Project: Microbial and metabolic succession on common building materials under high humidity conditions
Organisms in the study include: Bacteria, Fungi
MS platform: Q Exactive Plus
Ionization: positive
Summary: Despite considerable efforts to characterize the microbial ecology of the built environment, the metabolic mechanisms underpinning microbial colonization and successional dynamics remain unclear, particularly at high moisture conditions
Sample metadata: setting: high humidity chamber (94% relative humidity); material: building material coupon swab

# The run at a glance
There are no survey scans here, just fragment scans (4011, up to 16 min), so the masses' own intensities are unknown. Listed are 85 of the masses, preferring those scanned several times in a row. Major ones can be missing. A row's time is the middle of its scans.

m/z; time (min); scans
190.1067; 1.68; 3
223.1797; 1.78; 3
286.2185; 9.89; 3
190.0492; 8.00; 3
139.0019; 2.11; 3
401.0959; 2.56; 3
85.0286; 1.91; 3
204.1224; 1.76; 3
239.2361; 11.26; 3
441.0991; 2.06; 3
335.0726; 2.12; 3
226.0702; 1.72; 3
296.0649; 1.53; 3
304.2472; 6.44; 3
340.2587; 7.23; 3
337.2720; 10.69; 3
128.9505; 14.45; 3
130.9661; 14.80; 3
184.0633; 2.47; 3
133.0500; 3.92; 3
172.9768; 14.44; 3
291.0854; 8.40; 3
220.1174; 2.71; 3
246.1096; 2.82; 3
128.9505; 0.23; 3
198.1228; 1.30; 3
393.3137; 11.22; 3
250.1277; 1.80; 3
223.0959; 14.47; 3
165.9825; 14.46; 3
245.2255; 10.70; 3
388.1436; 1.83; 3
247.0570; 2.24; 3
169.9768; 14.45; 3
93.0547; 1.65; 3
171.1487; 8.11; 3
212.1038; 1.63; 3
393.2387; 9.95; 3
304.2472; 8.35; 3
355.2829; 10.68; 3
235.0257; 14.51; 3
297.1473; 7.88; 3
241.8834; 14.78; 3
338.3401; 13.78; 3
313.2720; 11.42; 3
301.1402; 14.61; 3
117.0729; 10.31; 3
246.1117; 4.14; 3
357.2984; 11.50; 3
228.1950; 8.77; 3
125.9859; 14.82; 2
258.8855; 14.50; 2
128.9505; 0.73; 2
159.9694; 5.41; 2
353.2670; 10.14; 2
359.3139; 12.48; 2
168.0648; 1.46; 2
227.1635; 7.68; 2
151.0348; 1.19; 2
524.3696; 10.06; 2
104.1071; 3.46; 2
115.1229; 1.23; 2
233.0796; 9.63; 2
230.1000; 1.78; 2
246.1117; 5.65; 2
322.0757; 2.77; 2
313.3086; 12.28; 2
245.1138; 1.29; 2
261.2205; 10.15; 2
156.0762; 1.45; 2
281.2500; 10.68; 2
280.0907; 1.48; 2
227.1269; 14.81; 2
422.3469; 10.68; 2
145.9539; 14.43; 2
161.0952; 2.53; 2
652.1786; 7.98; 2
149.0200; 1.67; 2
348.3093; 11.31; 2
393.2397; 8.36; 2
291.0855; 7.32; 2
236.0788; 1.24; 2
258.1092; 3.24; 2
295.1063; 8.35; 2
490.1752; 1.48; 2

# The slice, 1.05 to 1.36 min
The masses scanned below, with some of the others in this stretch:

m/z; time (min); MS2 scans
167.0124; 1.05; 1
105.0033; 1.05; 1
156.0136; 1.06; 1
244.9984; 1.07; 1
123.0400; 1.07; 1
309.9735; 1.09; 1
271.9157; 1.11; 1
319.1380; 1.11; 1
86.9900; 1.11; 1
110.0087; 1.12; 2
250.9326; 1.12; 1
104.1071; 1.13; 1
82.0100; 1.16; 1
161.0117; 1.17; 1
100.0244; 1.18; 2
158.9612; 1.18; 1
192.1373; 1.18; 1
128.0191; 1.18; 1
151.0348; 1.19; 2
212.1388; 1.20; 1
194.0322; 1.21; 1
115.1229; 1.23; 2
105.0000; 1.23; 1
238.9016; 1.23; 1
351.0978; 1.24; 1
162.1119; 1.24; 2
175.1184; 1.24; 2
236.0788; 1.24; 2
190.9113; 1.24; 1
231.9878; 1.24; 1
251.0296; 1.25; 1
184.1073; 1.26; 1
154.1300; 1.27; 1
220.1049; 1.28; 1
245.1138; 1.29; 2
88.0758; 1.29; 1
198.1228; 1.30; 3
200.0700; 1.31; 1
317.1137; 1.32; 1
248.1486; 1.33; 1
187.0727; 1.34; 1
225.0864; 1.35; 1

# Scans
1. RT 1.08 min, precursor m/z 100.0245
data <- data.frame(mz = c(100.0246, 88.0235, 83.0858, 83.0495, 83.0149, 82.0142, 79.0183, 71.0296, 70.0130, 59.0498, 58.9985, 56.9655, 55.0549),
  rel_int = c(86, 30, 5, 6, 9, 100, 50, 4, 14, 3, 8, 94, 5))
Mass differences fit H2O to 82.0142.

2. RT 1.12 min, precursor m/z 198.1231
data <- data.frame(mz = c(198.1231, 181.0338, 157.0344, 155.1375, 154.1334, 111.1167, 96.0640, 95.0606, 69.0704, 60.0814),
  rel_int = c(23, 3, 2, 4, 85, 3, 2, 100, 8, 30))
Likely Hercynine, C[N+](C)(C)C(Cc1cnc[nH]1)C(=O)[O-] (C9H15N3O2, [M+H]+). Estimated probability 0.75.
Ranked candidates for C9H15N3O2 [M+H]+: Hercynine, C[N+](C)(C)C(Cc1cnc[nH]1)C(=O)[O-], p=0.75; none of these, p=0.25
Annotated peaks: 198.1231 = precursor; 154.1334 = C8H16N3+; 95.0606 = C5H7N2+; 69.0704 = C5H9+; 60.0814 = C3H10N+ protonated trimethylamine

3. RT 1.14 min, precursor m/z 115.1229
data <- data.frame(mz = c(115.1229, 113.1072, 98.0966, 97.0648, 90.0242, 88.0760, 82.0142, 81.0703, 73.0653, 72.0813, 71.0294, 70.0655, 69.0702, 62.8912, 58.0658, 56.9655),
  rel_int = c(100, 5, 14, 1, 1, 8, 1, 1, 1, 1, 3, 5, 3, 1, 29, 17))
Ion formula C6H15N2+; adduct and structure open. Estimated probability 1.00.
Annotated peaks: 115.1229 = precursor; 98.0966 = C6H12N+; 70.0655 = C4H8N+; 69.0702 = C5H9+; 58.0658 = C3H8N+

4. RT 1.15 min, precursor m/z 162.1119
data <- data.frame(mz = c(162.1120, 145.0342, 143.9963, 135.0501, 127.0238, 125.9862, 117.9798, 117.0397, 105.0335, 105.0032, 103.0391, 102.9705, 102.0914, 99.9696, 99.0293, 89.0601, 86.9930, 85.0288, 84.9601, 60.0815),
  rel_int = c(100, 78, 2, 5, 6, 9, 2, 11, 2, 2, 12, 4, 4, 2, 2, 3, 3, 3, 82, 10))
Ion formula C7H16NO3+; adduct and structure open. Some main peaks are unassigned, so the spectrum may be mixed.

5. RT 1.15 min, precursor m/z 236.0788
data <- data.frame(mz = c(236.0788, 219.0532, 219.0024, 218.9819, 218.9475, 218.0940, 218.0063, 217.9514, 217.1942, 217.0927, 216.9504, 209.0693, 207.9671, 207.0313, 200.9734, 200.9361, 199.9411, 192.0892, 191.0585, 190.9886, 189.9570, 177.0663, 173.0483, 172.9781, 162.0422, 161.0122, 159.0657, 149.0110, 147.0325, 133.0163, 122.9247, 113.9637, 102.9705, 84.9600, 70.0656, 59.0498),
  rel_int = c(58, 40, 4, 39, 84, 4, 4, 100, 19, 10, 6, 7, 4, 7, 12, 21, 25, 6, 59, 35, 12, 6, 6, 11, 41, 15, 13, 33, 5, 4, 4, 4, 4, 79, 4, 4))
Elutes with scan 2, and together they fit one molecule, C9H15N3O2, as [M+H]+ there and [M+K]+ here. Without that clue: Mass differences fit NH3 to 219.0532, CH3NO to 191.0585.

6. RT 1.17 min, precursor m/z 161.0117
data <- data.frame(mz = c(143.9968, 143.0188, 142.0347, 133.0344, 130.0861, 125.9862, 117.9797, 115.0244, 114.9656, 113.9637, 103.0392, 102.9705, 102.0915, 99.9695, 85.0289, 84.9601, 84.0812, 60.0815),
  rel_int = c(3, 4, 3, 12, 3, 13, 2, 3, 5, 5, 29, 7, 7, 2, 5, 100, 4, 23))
Reads as inorganic or metal-containing ion. A better scan would help confirm this. Estimated probability 0.78.

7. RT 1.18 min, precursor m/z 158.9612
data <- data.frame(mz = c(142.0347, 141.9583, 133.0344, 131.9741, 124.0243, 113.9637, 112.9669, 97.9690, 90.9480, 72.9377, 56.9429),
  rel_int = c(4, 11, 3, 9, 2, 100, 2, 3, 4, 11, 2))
Reads as inorganic or metal-containing ion. Estimated probability 0.80.

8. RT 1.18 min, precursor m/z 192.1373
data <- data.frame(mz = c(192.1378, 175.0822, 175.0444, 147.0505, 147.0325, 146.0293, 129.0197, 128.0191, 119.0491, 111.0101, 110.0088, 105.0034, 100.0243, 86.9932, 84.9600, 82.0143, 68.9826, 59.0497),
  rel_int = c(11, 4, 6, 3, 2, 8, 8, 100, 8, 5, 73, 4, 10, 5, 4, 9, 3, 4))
Ion formula probably C12H18NO+. A better scan would help confirm this. Some main peaks are unassigned, so the spectrum may be mixed.

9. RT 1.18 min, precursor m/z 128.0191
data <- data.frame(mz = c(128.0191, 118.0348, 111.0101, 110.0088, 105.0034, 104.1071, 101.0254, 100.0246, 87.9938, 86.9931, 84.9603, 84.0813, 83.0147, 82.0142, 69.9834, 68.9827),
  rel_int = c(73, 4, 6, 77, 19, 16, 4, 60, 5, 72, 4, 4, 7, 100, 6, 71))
Probably not a sample metabolite as such: magnesium adduct ion, MgC3H6NO3+. Estimated probability 0.56.

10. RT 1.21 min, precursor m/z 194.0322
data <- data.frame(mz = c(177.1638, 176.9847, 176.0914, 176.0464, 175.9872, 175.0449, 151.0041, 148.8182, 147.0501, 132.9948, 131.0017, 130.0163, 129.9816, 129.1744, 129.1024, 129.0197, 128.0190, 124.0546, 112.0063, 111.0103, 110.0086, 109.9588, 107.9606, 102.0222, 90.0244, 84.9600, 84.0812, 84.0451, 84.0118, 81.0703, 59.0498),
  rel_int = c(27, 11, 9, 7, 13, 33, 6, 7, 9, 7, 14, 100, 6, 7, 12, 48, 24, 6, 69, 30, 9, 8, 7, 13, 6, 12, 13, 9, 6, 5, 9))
Ion formula probably C6H9KN3O2+. This ion alone may not settle the call. Some main peaks are unassigned, so the spectrum may be mixed.

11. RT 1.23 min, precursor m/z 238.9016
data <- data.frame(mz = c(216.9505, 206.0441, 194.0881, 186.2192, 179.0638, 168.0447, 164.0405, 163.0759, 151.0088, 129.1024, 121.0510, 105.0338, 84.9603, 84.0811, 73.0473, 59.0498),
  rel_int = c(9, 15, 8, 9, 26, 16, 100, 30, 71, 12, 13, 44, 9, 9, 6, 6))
Unknown.

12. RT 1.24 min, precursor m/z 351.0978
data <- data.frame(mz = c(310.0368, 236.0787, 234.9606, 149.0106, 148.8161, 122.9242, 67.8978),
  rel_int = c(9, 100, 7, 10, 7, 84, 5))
Ion formula probably C19H20KO4+. This ion alone may not settle the call.

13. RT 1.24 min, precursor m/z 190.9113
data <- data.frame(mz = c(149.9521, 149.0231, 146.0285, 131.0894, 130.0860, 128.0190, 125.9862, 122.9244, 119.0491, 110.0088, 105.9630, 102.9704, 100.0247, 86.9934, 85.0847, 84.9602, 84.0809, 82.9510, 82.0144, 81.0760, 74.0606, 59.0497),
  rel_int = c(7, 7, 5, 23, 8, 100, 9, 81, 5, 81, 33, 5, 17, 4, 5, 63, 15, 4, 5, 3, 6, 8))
Reads as inorganic or metal-containing ion. Estimated probability 0.80.

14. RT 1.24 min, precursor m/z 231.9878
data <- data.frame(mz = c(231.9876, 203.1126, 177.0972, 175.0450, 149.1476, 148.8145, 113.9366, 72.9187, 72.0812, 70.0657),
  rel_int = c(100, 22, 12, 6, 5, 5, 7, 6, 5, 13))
Unassigned.

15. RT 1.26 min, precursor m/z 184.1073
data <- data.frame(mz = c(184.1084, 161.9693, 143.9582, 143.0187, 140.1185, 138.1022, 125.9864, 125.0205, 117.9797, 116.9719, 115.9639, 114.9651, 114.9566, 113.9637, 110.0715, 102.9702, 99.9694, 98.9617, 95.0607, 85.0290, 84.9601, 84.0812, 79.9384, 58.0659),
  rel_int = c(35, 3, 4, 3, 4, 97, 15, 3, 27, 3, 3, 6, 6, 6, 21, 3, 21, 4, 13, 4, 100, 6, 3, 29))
C8H14N3O2+; most likely C8H13N3O2 as [M+H]+. No structure assigned.

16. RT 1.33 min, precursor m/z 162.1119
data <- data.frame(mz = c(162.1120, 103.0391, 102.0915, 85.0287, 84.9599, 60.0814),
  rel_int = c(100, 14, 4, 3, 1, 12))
Ion formula C7H16NO3+; adduct and structure open. Estimated probability 1.00.
Annotated peaks: 162.1120 = precursor; 103.0391 = C4H7O3+; 102.0915 = C5H12NO+; 85.0287 = C4H5O2+; 60.0814 = C3H10N+

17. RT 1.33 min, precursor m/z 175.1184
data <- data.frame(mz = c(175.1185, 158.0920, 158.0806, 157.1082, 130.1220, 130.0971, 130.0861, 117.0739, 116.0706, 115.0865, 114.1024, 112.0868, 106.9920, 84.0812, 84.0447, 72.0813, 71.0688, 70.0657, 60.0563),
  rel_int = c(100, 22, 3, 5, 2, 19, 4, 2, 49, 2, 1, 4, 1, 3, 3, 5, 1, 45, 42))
C6H14N4O2, seen as [M+H]+. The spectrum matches Arginine, C(N)(CCCNC(=N)N)C(=O)O (MSI level 2). (Organic acids and derivatives > Carboxylic acids and derivatives).
Annotated peaks: 175.1185 = precursor; 158.0920 = C6H12N3O2+; 157.1082 = C6H13N4O+; 130.0971 = C5H12N3O+; 116.0706 = C5H10NO2+ (piece *CCCC(N)C(=O)O); 115.0865 = C5H11N2O+; 114.1024 = C5H12N3+; 112.0868 = C5H10N3+; 72.0813 = C4H10N+; 70.0657 = C4H8N+

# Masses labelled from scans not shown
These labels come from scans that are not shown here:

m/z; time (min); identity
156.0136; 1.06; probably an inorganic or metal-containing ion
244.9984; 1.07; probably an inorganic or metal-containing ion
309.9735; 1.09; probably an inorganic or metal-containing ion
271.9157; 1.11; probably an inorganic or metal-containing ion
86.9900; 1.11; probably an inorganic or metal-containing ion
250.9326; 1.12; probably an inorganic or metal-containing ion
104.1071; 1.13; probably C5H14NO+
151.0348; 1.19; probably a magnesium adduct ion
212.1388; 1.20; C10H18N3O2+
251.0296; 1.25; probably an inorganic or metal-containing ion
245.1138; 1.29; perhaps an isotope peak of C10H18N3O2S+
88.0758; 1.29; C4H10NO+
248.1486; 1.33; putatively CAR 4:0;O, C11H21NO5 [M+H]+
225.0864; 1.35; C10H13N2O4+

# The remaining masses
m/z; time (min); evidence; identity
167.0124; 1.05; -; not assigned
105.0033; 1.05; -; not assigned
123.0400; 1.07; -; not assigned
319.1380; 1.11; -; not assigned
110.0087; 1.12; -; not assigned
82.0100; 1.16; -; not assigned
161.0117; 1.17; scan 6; probably an inorganic or metal-containing ion
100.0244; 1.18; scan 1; not assigned
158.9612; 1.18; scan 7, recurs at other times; probably an inorganic or metal-containing ion (perhaps background, or a peak's tail)
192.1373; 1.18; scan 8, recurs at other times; tentatively C12H18NO+ (the spectrum may be mixed) (perhaps background, or a peak's tail)
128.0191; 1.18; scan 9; probably a magnesium adduct ion
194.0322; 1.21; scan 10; tentatively C6H9KN3O2+ (the spectrum may be mixed)
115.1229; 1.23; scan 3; C6H15N2+
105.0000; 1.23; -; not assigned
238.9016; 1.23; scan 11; not assigned
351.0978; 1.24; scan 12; tentatively C19H20KO4+
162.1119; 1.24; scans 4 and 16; probably C7H16NO3+ (the spectrum may be mixed)
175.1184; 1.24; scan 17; putatively Arginine, C6H14N4O2 [M+H]+
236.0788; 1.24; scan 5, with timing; probably [M+K]+ of the molecule that gives 198.1228 (likely Hercynine)
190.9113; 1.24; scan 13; probably an inorganic or metal-containing ion
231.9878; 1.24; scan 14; not assigned
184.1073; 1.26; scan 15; probably C8H13N3O2 [M+H]+
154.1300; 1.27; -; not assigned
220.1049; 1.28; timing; probably [M+Na]+ of the molecule that gives 198.1228 (likely Hercynine)
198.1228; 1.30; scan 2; likely Hercynine, C9H15N3O2 [M+H]+
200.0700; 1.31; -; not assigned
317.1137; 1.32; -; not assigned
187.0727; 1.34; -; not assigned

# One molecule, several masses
- At 1.30 min, 3 masses probably come from one molecule, likely Hercynine (C9H15N3O2): 198.1228 [M+H]+, 220.1049 [M+Na]+ and 236.0788 [M+K]+.